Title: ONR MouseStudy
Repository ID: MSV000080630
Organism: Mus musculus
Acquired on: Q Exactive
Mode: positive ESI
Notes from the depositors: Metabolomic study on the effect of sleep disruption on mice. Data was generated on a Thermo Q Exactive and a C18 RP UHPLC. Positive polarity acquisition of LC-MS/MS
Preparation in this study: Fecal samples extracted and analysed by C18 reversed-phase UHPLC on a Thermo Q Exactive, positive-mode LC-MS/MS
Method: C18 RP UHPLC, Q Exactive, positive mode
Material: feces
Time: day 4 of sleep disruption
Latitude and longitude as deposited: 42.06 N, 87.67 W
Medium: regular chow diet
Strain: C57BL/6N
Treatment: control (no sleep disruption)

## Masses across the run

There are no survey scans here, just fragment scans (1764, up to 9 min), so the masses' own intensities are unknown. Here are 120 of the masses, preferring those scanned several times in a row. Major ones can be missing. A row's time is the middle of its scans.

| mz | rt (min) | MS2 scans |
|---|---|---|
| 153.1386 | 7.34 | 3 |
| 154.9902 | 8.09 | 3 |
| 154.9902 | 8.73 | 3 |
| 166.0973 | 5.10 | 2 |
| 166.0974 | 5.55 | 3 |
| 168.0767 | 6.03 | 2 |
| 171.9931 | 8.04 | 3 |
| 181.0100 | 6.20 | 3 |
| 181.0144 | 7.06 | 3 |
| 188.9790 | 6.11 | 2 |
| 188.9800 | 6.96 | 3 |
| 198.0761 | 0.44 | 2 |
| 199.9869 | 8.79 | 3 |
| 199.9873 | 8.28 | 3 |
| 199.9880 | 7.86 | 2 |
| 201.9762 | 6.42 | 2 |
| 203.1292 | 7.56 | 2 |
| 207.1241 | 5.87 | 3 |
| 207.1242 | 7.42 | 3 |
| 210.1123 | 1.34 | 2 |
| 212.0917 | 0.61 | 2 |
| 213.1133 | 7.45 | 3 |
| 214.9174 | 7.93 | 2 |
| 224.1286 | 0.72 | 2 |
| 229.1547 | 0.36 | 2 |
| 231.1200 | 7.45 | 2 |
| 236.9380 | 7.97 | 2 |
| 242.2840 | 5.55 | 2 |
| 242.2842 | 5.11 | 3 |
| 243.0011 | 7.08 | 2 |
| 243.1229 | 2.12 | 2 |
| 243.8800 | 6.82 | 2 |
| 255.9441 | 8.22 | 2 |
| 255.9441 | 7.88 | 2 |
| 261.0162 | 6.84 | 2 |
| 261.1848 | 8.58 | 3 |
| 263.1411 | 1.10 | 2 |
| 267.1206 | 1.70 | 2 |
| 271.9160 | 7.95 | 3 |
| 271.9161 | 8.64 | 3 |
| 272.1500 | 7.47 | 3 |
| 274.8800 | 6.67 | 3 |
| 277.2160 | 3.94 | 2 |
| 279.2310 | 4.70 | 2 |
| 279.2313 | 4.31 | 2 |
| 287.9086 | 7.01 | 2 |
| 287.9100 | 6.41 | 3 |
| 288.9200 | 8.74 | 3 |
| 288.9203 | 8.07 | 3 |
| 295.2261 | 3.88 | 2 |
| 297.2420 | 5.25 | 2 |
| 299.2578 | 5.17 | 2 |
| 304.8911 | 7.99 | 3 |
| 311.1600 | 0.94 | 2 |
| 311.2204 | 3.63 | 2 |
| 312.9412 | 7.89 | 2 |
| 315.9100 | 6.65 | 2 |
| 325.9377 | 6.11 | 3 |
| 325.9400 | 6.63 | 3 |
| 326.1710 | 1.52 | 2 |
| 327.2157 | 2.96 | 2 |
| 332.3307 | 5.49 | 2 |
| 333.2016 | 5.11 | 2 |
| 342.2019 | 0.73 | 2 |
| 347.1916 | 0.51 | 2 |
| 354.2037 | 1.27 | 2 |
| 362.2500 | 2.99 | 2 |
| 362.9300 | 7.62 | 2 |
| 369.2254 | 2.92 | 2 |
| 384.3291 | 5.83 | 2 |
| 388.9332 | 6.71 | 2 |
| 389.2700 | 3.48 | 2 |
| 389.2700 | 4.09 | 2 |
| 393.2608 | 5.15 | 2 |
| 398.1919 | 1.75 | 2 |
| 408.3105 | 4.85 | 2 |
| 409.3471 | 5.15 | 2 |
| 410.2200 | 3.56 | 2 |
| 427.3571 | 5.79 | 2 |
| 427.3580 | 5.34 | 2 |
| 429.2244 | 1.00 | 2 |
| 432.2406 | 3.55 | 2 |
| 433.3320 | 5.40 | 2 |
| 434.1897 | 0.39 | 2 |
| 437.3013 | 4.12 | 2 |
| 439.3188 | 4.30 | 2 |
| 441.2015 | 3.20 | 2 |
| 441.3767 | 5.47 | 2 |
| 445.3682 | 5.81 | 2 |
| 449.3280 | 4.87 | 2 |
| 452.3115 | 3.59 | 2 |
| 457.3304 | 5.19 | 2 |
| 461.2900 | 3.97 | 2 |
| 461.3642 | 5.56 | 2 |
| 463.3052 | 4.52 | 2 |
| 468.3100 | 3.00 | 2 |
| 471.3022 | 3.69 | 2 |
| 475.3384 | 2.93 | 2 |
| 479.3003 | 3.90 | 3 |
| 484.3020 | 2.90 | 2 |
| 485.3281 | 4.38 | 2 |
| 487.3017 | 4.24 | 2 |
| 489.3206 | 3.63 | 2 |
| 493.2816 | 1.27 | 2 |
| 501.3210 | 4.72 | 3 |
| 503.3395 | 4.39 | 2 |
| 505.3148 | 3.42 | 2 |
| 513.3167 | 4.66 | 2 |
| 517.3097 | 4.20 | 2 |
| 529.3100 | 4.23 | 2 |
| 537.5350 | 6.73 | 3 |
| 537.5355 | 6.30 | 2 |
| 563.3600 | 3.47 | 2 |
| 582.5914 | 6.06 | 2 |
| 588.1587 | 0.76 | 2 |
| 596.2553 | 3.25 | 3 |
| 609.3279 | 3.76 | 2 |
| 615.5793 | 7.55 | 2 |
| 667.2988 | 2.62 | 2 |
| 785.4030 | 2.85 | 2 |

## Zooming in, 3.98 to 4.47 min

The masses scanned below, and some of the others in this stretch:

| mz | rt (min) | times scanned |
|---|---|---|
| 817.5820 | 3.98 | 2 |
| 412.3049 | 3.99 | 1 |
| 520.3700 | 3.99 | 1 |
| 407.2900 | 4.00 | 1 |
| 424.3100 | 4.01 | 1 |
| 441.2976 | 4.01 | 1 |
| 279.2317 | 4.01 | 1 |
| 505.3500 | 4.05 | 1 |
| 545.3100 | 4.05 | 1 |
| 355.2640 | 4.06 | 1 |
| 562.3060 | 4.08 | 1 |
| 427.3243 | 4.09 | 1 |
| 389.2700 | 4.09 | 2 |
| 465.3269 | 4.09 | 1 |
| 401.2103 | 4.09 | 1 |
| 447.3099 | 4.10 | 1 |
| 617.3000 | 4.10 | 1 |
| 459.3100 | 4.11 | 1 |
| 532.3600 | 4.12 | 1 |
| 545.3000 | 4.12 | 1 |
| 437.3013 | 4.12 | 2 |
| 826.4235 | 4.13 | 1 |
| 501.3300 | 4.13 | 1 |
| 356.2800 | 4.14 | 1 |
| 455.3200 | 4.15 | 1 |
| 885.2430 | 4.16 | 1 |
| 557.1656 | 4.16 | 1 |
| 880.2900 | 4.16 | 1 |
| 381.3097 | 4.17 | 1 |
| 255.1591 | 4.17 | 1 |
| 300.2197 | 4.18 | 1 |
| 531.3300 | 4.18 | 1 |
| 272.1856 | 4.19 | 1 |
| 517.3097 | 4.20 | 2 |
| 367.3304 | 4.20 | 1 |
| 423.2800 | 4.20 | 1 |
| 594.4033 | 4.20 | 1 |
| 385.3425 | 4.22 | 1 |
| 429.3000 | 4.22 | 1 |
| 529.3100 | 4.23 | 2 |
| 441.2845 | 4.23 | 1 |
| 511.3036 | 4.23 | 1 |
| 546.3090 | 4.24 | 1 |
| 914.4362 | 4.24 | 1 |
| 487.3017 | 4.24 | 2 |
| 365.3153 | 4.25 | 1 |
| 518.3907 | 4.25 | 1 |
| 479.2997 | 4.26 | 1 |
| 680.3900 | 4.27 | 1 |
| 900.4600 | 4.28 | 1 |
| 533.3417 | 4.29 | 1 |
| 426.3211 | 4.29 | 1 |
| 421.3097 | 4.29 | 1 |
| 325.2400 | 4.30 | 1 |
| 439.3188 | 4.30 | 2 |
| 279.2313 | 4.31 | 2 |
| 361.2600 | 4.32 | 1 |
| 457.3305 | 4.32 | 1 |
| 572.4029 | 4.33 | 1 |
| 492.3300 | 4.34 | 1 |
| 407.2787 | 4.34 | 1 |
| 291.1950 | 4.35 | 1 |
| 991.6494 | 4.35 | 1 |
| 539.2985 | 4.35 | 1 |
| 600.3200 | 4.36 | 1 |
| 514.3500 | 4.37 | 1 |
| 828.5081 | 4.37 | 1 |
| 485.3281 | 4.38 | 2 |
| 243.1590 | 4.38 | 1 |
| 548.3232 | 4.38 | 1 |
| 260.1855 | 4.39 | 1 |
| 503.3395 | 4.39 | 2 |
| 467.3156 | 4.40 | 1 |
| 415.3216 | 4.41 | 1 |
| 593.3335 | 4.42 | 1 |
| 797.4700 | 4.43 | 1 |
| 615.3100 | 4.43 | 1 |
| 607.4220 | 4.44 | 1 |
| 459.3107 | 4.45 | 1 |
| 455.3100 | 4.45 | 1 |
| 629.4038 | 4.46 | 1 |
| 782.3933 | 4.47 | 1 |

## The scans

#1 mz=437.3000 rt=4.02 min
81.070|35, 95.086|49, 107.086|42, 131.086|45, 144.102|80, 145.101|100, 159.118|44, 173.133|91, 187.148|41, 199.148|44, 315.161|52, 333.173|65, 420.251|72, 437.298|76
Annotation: Tentative formulas, best first: C24H41N2O5+, score 0.57. Top candidate: [M+H]+ of C24H40N2O5. Assuming C24H41N2O5+: fragment formulas: 199.148 C15H19+, 187.148 C14H19+, 173.133 C13H17+, 159.118 C12H15+, 145.101 C11H13+, 144.102 C7H14NO2+, 131.086 C10H11+, 107.086 C8H11+, 95.086 C7H11+, 81.070 C6H9+. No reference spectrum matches.

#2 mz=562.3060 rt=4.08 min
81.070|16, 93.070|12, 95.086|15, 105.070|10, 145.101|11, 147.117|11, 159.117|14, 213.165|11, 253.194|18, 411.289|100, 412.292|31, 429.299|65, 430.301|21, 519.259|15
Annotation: C27H48NO9S+; most likely C27H44O9S as [M+NH4]+. No structure assigned.

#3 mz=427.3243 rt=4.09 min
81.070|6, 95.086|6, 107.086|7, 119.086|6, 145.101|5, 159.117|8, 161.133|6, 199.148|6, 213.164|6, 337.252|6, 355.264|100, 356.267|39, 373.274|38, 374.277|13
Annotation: [M+NH4]+ of C24H40O5; best candidate, uncertain: Muricholic acid, CC(CCC(=O)O)C1CCC2C3C(O)C(O)C4CC(O)CCC4(C)C3CCC12C. Estimated probability 0.68. Likely class: Steroids and steroid derivatives. The selected precursor is its M+1 isotope peak.

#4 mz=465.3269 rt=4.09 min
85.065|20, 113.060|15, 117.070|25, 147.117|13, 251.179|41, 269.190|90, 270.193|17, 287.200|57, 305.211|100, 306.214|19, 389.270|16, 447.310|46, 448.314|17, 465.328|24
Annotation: Fragments with one fitting formula: 147.117 C11H15+, 117.070 C9H9+. Formula: undetermined. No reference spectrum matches.

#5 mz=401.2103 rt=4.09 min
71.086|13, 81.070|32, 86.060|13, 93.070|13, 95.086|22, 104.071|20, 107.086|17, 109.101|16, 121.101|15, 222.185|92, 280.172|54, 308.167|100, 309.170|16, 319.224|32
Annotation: C19H33N2O5S+; most likely C19H32N2O5S as [M+H]+. No structure assigned. Estimated probability 0.74. Likely class: Carboxylic acids and derivatives.
Fragment ions: 319.224 C15H31N2O5+ loss of C4H2S | 308.167 C17H26NO2S+ loss of C2H7NO3 | 280.172 C16H26NOS+ | 222.185 C14H24NO+ | 109.101 C8H13+ | 107.086 C8H11+ | 104.071 C4H10NO2+ | 95.086 C7H11+ | 93.070 C7H9+ | 86.060 C4H8NO+ | 81.070 C6H9+ | 71.086 C5H11+

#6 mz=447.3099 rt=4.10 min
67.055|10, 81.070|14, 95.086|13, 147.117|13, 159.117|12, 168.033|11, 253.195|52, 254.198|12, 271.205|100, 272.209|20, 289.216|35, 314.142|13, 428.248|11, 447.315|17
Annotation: C27H43O5+; most likely C27H42O5 as [M+H]+. No structure assigned. Estimated probability 0.86. Likely class: Steroids and steroid derivatives.
Fragment ions: 447.315 C27H43O5+ (precursor) | 289.216 C19H29O2+ | 271.205 C19H27O+ | 253.195 C19H25+ | 159.117 C12H15+ | 147.117 C11H15+ | 95.086 C7H11+ | 81.070 C6H9+ | 67.055 C5H7+

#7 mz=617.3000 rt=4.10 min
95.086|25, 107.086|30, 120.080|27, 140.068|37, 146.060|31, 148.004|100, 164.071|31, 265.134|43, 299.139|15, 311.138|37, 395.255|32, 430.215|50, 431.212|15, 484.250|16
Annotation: Fragments with one fitting formula: 107.086 C8H11+, 95.086 C7H11+. Formula: undetermined. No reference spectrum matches.

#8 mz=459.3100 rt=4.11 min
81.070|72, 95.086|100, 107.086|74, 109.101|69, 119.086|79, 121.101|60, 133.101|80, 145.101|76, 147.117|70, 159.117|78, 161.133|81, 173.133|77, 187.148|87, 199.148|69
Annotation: Fragments with one fitting formula: 173.133 C13H17+, 161.133 C12H17+, 159.117 C12H15+, 147.117 C11H15+, 145.101 C11H13+, 133.101 C10H13+, 119.086 C9H11+, 109.101 C8H13+, 107.086 C8H11+, 95.086 C7H11+, 81.070 C6H9+. Formula: undetermined. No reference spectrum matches.

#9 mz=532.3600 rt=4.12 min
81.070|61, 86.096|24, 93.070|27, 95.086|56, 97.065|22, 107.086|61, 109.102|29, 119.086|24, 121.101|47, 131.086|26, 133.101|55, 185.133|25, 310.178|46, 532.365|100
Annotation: Fragments with one fitting formula: 133.101 C10H13+, 131.086 C10H11+, 119.086 C9H11+, 109.102 C8H13+, 107.086 C8H11+, 95.086 C7H11+, 93.070 C7H9+, 86.096 C5H12N+, 81.070 C6H9+. Often a marker: 86.096 (leucine or isoleucine immonium); isomers are possible. Tentative formulas, best first: C31H50NO6+, score 0.09. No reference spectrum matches.

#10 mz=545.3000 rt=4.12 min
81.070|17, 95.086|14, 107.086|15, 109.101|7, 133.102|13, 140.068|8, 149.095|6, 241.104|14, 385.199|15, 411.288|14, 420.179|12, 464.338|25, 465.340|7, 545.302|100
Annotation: Fragments with one fitting formula: 133.102 C10H13+, 109.101 C8H13+, 107.086 C8H11+, 95.086 C7H11+, 81.070 C6H9+. Formula: undetermined. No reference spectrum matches.

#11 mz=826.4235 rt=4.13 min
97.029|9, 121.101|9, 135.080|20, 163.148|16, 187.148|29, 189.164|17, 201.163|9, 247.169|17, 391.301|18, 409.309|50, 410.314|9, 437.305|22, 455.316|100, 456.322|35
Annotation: C41H64NO16+; most likely C41H60O16 as [M+NH4]+. No structure assigned. Estimated probability 0.94.
Fragment ions: 455.316 C29H43O4+ | 437.305 C29H41O3+ | 409.309 C28H41O2+ | 391.301 C28H39O+ | 247.169 C16H23O2+ | 201.163 C15H21+ | 189.164 C14H21+ | 187.148 C14H19+ | 163.148 C12H19+ | 135.080 C9H11O+ | 97.029 C5H5O2+

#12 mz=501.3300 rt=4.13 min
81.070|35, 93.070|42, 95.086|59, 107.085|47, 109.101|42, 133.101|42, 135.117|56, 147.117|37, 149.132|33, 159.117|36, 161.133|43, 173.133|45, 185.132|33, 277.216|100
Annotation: Formula C27H46N2O5 ([M+Na]+), rings plus double bonds: 6. No structure assigned.
Fragment ions: 185.132 C14H17+ | 173.133 C13H17+ | 161.133 C12H17+ | 159.117 C12H15+ | 149.132 C11H17+ | 147.117 C11H15+ | 135.117 C10H15+ | 133.101 C10H13+ | 109.101 C8H13+ | 107.085 C8H11+ | 95.086 C7H11+ | 93.070 C7H9+ | 81.070 C6H9+

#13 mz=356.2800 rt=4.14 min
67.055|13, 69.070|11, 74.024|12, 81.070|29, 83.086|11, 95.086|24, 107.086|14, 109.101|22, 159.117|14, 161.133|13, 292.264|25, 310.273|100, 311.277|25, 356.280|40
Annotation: C20H38NO4+; most likely C20H37NO4 as [M+H]+. No structure assigned. A better scan would help confirm this. Estimated probability 0.81.
Ranked candidates for C20H37NO4 [M+H]+: 18-(carboxymethylamino)octadec-9-enoic acid, O=C(O)CCCCCCCC=CCCCCCCCCNCC(=O)O, p=0.05 | NC(CCCCCCCCC=CCCCCCCCC(=O)O)C(=O)O (in silico), p=0.05 | something else, p=0.90
Fragment ions: 356.280 C20H38NO4+ (precursor) | 310.273 C19H36NO2+ loss of CH2O2 | 292.264 C19H34NO+ loss of CH2O2 + H2O | 161.133 C12H17+ | 159.117 C12H15+ | 109.101 C8H13+ | 107.086 C8H11+ | 95.086 C7H11+ | 83.086 C6H11+ | 81.070 C6H9+ | 74.024 C2H4NO2+ | 69.070 C5H9+ | 67.055 C5H7+

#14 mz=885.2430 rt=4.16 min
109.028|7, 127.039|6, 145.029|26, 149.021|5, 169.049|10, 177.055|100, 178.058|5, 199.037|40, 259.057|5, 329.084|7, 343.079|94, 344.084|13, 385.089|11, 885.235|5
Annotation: [M+Na]+ of C40H46O21; a weak lead is COc1cc(C=CC(=O)OCC2OC(COC(C)=O)(OC3OC(COC(C)=O)C(O)C(OC(C)=O)C3OC(C)=O)C(OC(=O)C=Cc3ccc(O)c(OC)c3)C2O)ccc1O or something close to it. Estimated probability 0.53. Likely class: Carboxylic acids and derivatives.
Fragment ions: 885.235 C40H46NaO21+ (precursor) | 259.057 C12H12NaO5+ | 199.037 C10H8NaO3+ | 177.055 C10H9O3+ | 169.049 C8H9O4+ | 149.021 C6H6NaO3+ | 145.029 C9H5O2+ | 127.039 C6H7O3+ | 109.028 C6H5O2+

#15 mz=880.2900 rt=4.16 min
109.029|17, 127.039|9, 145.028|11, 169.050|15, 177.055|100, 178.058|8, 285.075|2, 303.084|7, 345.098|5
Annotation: Elutes with scan 14, and together they fit one molecule, C40H46O21, as [M+Na]+ there and [M+NH4]+ here. [M+NH4]+ of C40H46O21; a weak lead is COc1cc(C=CC(=O)OCC2OC(COC(C)=O)(OC3OC(COC(C)=O)C(O)C(OC(C)=O)C3OC(C)=O)C(OC(=O)C=Cc3ccc(O)c(OC)c3)C2O)ccc1O or something close to it. Estimated probability 0.53. Likely class: Carboxylic acids and derivatives.
Fragment ions: 345.098 C18H17O7+ | 303.084 C16H15O6+ | 177.055 C10H9O3+ | 169.050 C8H9O4+ | 145.028 C9H5O2+ | 127.039 C6H7O3+ | 109.029 C6H5O2+

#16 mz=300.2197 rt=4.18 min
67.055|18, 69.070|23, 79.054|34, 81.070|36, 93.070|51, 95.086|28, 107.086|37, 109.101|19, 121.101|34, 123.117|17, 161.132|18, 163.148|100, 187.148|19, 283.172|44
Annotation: Fragments with one fitting formula: 163.148 C12H19+, 123.117 C9H15+, 109.101 C8H13+, 107.086 C8H11+, 95.086 C7H11+, 93.070 C7H9+, 81.070 C6H9+, 79.054 C6H7+, 69.070 C5H9+, 67.055 C5H7+. Formula: undetermined. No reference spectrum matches.

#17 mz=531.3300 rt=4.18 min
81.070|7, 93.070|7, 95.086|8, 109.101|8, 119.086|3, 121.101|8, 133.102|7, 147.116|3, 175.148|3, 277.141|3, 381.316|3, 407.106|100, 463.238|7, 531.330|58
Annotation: Fragments with one fitting formula: 133.102 C10H13+, 109.101 C8H13+, 95.086 C7H11+, 93.070 C7H9+, 81.070 C6H9+. Formula: undetermined. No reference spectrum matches.

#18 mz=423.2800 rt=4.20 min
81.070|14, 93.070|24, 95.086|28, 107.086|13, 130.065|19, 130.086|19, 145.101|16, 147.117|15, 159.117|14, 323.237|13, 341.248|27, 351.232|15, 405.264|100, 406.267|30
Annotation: Fragments with one fitting formula: 159.117 C12H15+, 147.117 C11H15+, 145.101 C11H13+, 130.065 C9H8N+, 107.086 C8H11+, 95.086 C7H11+, 93.070 C7H9+, 81.070 C6H9+. Often a marker: 130.065 (indole methylene); isomers are possible. Formula: undetermined. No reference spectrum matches.

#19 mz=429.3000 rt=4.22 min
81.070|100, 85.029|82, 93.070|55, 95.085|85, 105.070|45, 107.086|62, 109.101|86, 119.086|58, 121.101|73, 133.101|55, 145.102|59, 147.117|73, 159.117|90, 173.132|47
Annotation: Composition C27H41O4+; not identified further. Estimated probability 1.00.
Fragment ions: 173.132 C13H17+ | 159.117 C12H15+ | 147.117 C11H15+ | 145.102 C11H13+ | 133.101 C10H13+ | 119.086 C9H11+ | 109.101 C8H13+ | 107.086 C8H11+ | 105.070 C8H9+ | 95.085 C7H11+ | 93.070 C7H9+ | 85.029 C4H5O2+ | 81.070 C6H9+

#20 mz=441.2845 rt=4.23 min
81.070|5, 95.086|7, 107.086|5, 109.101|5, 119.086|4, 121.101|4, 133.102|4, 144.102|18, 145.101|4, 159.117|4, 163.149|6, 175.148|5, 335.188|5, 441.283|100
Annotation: Fragments with one fitting formula: 163.149 C12H19+, 159.117 C12H15+, 145.101 C11H13+, 133.102 C10H13+, 119.086 C9H11+, 109.101 C8H13+, 107.086 C8H11+, 95.086 C7H11+, 81.070 C6H9+. Formula: undetermined. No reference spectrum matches.

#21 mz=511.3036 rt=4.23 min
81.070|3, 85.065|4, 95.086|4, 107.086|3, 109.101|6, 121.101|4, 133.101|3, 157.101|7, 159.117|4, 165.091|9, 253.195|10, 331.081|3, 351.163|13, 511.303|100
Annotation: Fragments with one fitting formula: 159.117 C12H15+, 157.101 C12H13+, 133.101 C10H13+, 109.101 C8H13+, 107.086 C8H11+, 95.086 C7H11+, 81.070 C6H9+. Tentative formulas, best first: C24H48O9P+, score 0.29. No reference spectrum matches.

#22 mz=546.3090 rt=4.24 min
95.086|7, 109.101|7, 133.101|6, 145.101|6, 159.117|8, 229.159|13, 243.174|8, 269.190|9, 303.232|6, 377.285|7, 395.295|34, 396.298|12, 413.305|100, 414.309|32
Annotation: Tentative composition C27H48NO8S+. Estimated probability 0.77.
Fragment ions: 413.305 C24H45O3S+ | 395.295 C24H43O2S+ | 377.285 C24H41OS+ | 303.232 C20H31O2+ | 269.190 C19H25O+ | 243.174 C17H23O+ | 229.159 C16H21O+ | 159.117 C12H15+ | 145.101 C11H13+ | 133.101 C10H13+ | 109.101 C8H13+ | 95.086 C7H11+

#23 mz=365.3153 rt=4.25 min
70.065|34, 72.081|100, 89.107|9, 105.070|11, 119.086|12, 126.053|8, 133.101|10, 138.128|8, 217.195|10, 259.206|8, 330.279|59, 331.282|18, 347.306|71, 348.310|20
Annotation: Tentatively the lipid FA 18:3;O amide of putrescine (C22H40N2O2, [M+H]+). Estimated probability 0.81.
Fragment ions: 347.306 C22H39N2O+ loss of H2O | 330.279 C22H36NO+ loss of H2O + NH3 | 217.195 C16H25+ | 138.128 C9H16N+ | 133.101 C10H13+ | 119.086 C9H11+ | 105.070 C8H9+ | 89.107 C4H13N2+ | 72.081 C4H10N+ | 70.065 C4H8N+

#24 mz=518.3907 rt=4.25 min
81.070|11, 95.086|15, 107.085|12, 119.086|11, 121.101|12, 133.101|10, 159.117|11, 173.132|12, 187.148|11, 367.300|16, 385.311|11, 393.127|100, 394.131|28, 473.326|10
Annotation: Fragments with one fitting formula: 159.117 C12H15+, 133.101 C10H13+, 119.086 C9H11+, 107.085 C8H11+, 95.086 C7H11+, 81.070 C6H9+. Formula: undetermined. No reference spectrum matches.

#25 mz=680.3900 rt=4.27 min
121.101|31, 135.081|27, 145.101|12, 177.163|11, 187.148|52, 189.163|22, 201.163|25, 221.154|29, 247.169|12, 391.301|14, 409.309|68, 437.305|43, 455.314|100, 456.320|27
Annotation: Fragments with one fitting formula: 145.101 C11H13+. Tentative formulas, best first: C36H59NO9P+, score 0.16. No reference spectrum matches.

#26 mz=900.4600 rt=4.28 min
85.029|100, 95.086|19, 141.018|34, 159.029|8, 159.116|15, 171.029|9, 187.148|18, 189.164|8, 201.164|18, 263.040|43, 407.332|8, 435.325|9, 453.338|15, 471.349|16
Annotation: Fragments with one fitting formula: 95.086 C7H11+, 85.029 C4H5O2+. Formula: undetermined. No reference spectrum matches.

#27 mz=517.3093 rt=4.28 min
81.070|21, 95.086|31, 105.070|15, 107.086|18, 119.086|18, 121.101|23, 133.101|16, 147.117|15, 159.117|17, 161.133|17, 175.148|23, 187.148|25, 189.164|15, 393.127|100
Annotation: Fragments with one fitting formula: 161.133 C12H17+, 159.117 C12H15+, 147.117 C11H15+, 133.101 C10H13+, 119.086 C9H11+, 107.086 C8H11+, 105.070 C8H9+, 95.086 C7H11+, 81.070 C6H9+. Formula: undetermined. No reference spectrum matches.

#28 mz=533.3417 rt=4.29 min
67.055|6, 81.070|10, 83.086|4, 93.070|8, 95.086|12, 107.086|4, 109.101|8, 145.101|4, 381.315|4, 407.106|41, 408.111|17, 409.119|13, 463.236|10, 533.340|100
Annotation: Fragments with one fitting formula: 145.101 C11H13+, 109.101 C8H13+, 107.086 C8H11+, 95.086 C7H11+, 93.070 C7H9+, 83.086 C6H11+, 81.070 C6H9+, 67.055 C5H7+. Formula: undetermined. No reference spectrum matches.

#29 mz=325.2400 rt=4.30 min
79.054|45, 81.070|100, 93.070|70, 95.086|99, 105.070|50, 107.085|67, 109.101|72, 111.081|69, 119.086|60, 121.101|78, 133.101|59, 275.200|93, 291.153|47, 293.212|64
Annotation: Composition C19H33O4+; not identified further. Estimated probability 1.00.
Fragment ions: 293.212 C18H29O3+ loss of CH4O | 275.200 C18H27O2+ | 133.101 C10H13+ | 119.086 C9H11+ | 111.081 C7H11O+ | 109.101 C8H13+ | 107.085 C8H11+ | 105.070 C8H9+ | 95.086 C7H11+ | 93.070 C7H9+ | 81.070 C6H9+ | 79.054 C6H7+

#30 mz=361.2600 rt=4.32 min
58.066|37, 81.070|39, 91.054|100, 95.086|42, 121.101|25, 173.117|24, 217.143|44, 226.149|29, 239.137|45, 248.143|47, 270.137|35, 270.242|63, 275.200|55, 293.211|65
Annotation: Tentatively the lipid FA 18:1;O4 methyl ester (C19H36O6, [M+H]+). Estimated probability 0.54.
Fragment ions: 293.211 C18H29O3+ | 275.200 C18H27O2+ | 217.143 C11H21O4+ | 173.117 C9H17O3+ | 95.086 C7H11+ | 91.054 C7H7+ | 81.070 C6H9+

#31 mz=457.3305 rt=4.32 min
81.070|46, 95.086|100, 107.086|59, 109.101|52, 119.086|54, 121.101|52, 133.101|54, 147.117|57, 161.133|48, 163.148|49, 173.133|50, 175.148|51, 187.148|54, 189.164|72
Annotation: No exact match. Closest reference: Asiatic Acid, CC1CCC2(C(=O)O)CCC3(C)C(=CCC4C5(C)CC(O)C(O)C(C)(CO)C5CCC43C)C2C1C ([M+H-H2O]+ 471.3469), shifted by -14.0157 (-CH2). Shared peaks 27, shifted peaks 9. Ion formula C29H45O4+. The link is tentative.
Fragment ions: 189.164 C14H21+ | 187.148 C14H19+ | 175.148 C13H19+ | 173.133 C13H17+ | 163.148 C12H19+ | 161.133 C12H17+ | 147.117 C11H15+ | 133.101 C10H13+ | 119.086 C9H11+ | 109.101 C8H13+ | 107.086 C8H11+ | 95.086 C7H11+ | 81.070 C6H9+

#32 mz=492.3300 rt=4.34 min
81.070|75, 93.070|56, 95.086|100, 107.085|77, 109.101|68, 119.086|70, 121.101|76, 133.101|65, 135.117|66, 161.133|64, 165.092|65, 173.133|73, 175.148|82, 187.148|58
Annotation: Tentative composition C28H46NO6+. Estimated probability 0.87.
Fragment ions: 187.148 C14H19+ | 175.148 C13H19+ | 173.133 C13H17+ | 165.092 C10H13O2+ | 161.133 C12H17+ | 135.117 C10H15+ | 133.101 C10H13+ | 119.086 C9H11+ | 109.101 C8H13+ | 107.085 C8H11+ | 95.086 C7H11+ | 93.070 C7H9+ | 81.070 C6H9+

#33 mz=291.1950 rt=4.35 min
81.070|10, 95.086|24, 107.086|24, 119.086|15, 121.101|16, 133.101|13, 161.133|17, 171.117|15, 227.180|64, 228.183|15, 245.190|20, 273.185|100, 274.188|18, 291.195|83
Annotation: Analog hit: 12,15-dihydroxy-7-methyl-8-oxabicyclo[11.3.0]hexadeca-2,10-dien-9-one | CC1CCCC=CC2CC(O)CC2C(O)C=CC(=O)O1 | [M+H-H2O]+ | delta +28.0313 | +C2H4. 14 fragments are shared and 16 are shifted. Ion formula C18H27O3+. Treat the relationship as a lead only.
Fragment ions: 291.195 C18H27O3+ (precursor) | 273.185 C18H25O2+ loss of H2O | 245.190 C17H25O+ loss of CH2O2 | 227.180 C17H23+ loss of CH2O2 + H2O | 171.117 C13H15+ | 161.133 C12H17+ | 133.101 C10H13+ | 119.086 C9H11+ | 107.086 C8H11+ | 95.086 C7H11+ | 81.070 C6H9+

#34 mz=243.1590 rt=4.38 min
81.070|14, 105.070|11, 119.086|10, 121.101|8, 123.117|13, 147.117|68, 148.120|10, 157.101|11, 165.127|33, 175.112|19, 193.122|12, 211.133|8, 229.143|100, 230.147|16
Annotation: Tentatively the lipid FA 12:2;O2 methyl ester (C13H22O4, [M+H]+). Estimated probability 0.54.
Fragment ions: 229.143 C12H21O4+ loss of CH2 | 211.133 C12H19O3+ loss of CH4O | 193.122 C12H17O2+ | 175.112 C12H15O+ | 165.127 C11H17O+ loss of C2H6O3 | 157.101 C12H13+ | 147.117 C11H15+ | 123.117 C9H15+ | 119.086 C9H11+ | 105.070 C8H9+ | 81.070 C6H9+

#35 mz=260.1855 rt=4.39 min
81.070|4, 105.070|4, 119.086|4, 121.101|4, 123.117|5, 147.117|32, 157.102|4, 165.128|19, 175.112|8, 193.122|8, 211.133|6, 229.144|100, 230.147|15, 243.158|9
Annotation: Elutes with scan 34, and together they fit one molecule, C13H22O4, as [M+H]+ there and [M+NH4]+ here. That would make the ion C13H26NO4+.
Fragment ions: 243.158 C13H23O4+ loss of NH3 | 229.144 C12H21O4+ loss of CH5N | 211.133 C12H19O3+ | 193.122 C12H17O2+ | 175.112 C12H15O+ | 165.128 C11H17O+ | 157.102 C12H13+ | 147.117 C11H15+ | 123.117 C9H15+ | 119.086 C9H11+ | 105.070 C8H9+ | 81.070 C6H9+

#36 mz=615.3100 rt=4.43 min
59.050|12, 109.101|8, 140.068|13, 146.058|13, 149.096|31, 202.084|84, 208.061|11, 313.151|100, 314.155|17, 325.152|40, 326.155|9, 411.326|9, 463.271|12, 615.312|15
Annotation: C33H44N4NaO6+; most likely C33H44N4O6 as [M+Na]+. No structure assigned. Estimated probability 0.91.
Ranked candidates for C33H44N4O6 [M+Na]+: Urobilinogen, CCC1=C(C)C(Cc2[nH]c(Cc3[nH]c(CC4NC(=O)C(C)=C4CC)c(C)c3CCC(=O)O)c(CCC(=O)O)c2C)NC1=O, p=0.50 | CCC1=C(C)C(Cc2[nH]c(Cc3[nH]c(CC4NC(=O)C(CC)=C4C)c(C)c3CCC(=O)O)c(CCC(=O)O)c2C)NC1=O, p=0.08 | something else, p=0.42
Fragment ions: 615.312 C33H44N4NaO6+ (precursor) | 208.061 C10H10NO4+ | 149.096 C10H13O+ | 146.058 C7H9NNaO+ | 140.068 C5H11NNaO2+ | 109.101 C8H13+ | 59.050 C3H7O+

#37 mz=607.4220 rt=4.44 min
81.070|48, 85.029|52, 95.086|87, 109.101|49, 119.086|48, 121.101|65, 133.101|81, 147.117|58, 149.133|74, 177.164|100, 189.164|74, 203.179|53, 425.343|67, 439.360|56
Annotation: C35H59O8+; most likely C35H58O8 as [M+H]+. No structure assigned. Estimated probability 0.93. Likely class: Prenol lipids.
Ranked candidates for C35H58O8 [M+H]+: CC1(C)CC2C3=CCC4C5(C)CCC(O)C(C)(CO)C5CCC4(C)C3(C)CCC2(C)C(OC2OCC(O)C(O)C2O)C1O, p=0.13 | CC1(C)CC2C3=CCC4C5(C)CCC(O)C(C)(CO)C5CCC4(C)C3(C)CCC2(C)C(O)C1OC1OCC(O)C(O)C1O, p=0.05 | something else, p=0.82
Fragment ions: 439.360 C30H47O2+ | 425.343 C29H45O2+ | 203.179 C15H23+ | 189.164 C14H21+ | 177.164 C13H21+ | 149.133 C11H17+ | 147.117 C11H15+ | 133.101 C10H13+ | 119.086 C9H11+ | 109.101 C8H13+ | 95.086 C7H11+ | 85.029 C4H5O2+ | 81.070 C6H9+

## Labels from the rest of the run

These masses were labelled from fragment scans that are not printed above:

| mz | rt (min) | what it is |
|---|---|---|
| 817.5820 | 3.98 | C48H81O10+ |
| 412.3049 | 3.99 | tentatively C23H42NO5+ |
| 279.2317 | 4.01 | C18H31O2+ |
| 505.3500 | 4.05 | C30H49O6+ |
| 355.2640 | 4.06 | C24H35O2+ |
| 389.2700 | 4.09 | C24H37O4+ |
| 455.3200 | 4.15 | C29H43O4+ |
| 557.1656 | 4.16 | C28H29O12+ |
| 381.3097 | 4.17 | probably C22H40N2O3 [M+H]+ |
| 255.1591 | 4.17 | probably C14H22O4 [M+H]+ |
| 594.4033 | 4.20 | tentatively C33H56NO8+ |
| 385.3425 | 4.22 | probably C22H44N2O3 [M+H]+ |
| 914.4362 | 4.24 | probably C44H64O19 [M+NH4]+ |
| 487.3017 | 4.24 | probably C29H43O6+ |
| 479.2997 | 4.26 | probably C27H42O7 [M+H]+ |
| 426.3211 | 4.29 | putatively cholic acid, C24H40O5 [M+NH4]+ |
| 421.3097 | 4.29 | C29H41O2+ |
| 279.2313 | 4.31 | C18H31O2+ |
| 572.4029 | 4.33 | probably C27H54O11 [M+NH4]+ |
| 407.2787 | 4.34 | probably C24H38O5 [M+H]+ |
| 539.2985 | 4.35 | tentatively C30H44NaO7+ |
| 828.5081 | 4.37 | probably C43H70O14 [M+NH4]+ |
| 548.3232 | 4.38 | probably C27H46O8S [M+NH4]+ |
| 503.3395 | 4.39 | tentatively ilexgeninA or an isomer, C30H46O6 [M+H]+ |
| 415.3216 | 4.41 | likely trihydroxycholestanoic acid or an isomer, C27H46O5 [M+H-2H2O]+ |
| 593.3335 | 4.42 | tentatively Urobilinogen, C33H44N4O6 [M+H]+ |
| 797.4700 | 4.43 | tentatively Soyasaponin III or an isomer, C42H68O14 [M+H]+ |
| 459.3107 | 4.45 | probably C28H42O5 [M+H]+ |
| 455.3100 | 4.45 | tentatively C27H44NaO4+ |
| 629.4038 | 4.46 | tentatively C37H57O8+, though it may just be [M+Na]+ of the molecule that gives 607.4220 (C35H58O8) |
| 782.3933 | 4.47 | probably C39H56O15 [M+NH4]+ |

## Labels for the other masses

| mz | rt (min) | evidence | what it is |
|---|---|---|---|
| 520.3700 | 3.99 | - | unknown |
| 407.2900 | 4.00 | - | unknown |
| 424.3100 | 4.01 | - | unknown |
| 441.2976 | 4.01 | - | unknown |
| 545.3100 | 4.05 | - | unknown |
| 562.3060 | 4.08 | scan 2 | probably C27H44O9S [M+NH4]+ |
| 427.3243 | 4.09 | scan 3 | perhaps an isotope peak of C24H44NO5+ |
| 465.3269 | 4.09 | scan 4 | unknown |
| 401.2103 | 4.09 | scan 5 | probably C19H32N2O5S [M+H]+ |
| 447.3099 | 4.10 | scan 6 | probably C27H42O5 [M+H]+ |
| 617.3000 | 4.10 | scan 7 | unknown |
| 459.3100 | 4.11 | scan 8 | unknown |
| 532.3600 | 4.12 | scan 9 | unknown |
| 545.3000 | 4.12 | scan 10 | unknown |
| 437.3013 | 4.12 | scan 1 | unknown |
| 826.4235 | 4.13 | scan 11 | probably C41H60O16 [M+NH4]+ |
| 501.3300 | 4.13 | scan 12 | probably C27H46N2O5 [M+Na]+ |
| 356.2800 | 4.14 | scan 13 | probably C20H37NO4 [M+H]+ |
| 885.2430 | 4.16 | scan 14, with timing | probably [M+Na]+ of the molecule that gives 880.2900 (C40H46O21) |
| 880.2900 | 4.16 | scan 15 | tentatively COc1cc(C=CC(=O)OCC2OC(COC(C)=O)(OC3OC(COC(C)=O)C(O)C(OC(C)=O)C3OC(C)=O)C(OC(=O)C=Cc3ccc(O)c(OC)c3)C2O)ccc1O or an isomer, C40H46O21 [M+NH4]+ |
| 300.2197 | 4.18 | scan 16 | unknown |
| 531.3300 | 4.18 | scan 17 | unknown |
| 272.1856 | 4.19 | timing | probably [M+NH4]+ of the molecule that gives 255.1591 (C14H22O4) |
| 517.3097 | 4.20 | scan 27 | unknown |
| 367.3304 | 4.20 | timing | probably [M+H-H2O]+ of the molecule that gives 385.3425 (C22H44N2O3) |
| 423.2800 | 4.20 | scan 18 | unknown |
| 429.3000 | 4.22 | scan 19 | C27H41O4+ |
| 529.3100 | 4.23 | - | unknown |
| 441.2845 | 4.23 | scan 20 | unknown |
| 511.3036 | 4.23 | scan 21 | unknown |
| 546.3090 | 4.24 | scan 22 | tentatively C27H48NO8S+ |
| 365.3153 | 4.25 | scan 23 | tentatively FA 18:3;O amide of putrescine, C22H40N2O2 [M+H]+ |
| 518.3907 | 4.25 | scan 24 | unknown |
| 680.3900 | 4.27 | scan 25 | unknown |
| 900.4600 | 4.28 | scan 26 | unknown |
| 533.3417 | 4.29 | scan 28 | unknown |
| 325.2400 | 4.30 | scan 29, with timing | probably [M+H-2H2O]+ of the molecule that gives 361.2600 (tentatively FA 18:1;O4 methyl ester) |
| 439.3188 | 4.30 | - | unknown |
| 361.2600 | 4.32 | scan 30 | tentatively FA 18:1;O4 methyl ester, C19H36O6 [M+H]+ |
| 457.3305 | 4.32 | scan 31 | C29H45O4+ |
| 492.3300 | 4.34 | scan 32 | tentatively C28H46NO6+ |
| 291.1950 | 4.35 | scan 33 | C18H27O3+ |
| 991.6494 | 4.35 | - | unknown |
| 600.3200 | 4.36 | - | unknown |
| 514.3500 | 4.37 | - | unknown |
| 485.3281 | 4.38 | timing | probably [M+H-H2O]+ of the molecule that gives 503.3395 (tentatively ilexgeninA or an isomer) |
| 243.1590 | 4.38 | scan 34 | tentatively FA 12:2;O2 methyl ester, C13H22O4 [M+H]+ |
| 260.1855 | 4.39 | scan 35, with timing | probably [M+NH4]+ of the molecule that gives 243.1590 (tentatively FA 12:2;O2 methyl ester) |
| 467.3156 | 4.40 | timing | probably [M+H-2H2O]+ of the molecule that gives 503.3395 (tentatively ilexgeninA or an isomer) |
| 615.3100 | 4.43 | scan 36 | probably C33H44N4O6 [M+Na]+ |
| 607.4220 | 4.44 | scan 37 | probably C35H58O8 [M+H]+ |

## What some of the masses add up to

- At 4.16 min, 2 masses probably come from one molecule, tentatively COc1cc(C=CC(=O)OCC2OC(COC(C)=O)(OC3OC(COC(C)=O)C(O)C(OC(C)=O)C3OC(C)=O)C(OC(=O)C=Cc3ccc(O)c(OC)c3)C2O)ccc1O or an isomer (C40H46O21): 880.2900 [M+NH4]+ and 885.2430 [M+Na]+.
- At 4.17 min, 2 masses probably come from one molecule, C14H22O4: 255.1591 [M+H]+ and 272.1856 [M+NH4]+.
- At 4.22 min, 2 masses probably come from one molecule, C22H44N2O3: 385.3425 [M+H]+ and 367.3304 [M+H-H2O]+.
- At 4.32 min, 2 masses probably come from one molecule, tentatively FA 18:1;O4 methyl ester (C19H36O6): 361.2600 [M+H]+ and 325.2400 [M+H-2H2O]+.
- At 4.38 min, 2 masses probably come from one molecule, tentatively FA 12:2;O2 methyl ester (C13H22O4): 243.1590 [M+H]+ and 260.1855 [M+NH4]+.
- At 4.39 min, 3 masses probably come from one molecule, tentatively ilexgeninA or an isomer (C30H46O6): 503.3395 [M+H]+, 485.3281 [M+H-H2O]+ and 467.3156 [M+H-2H2O]+.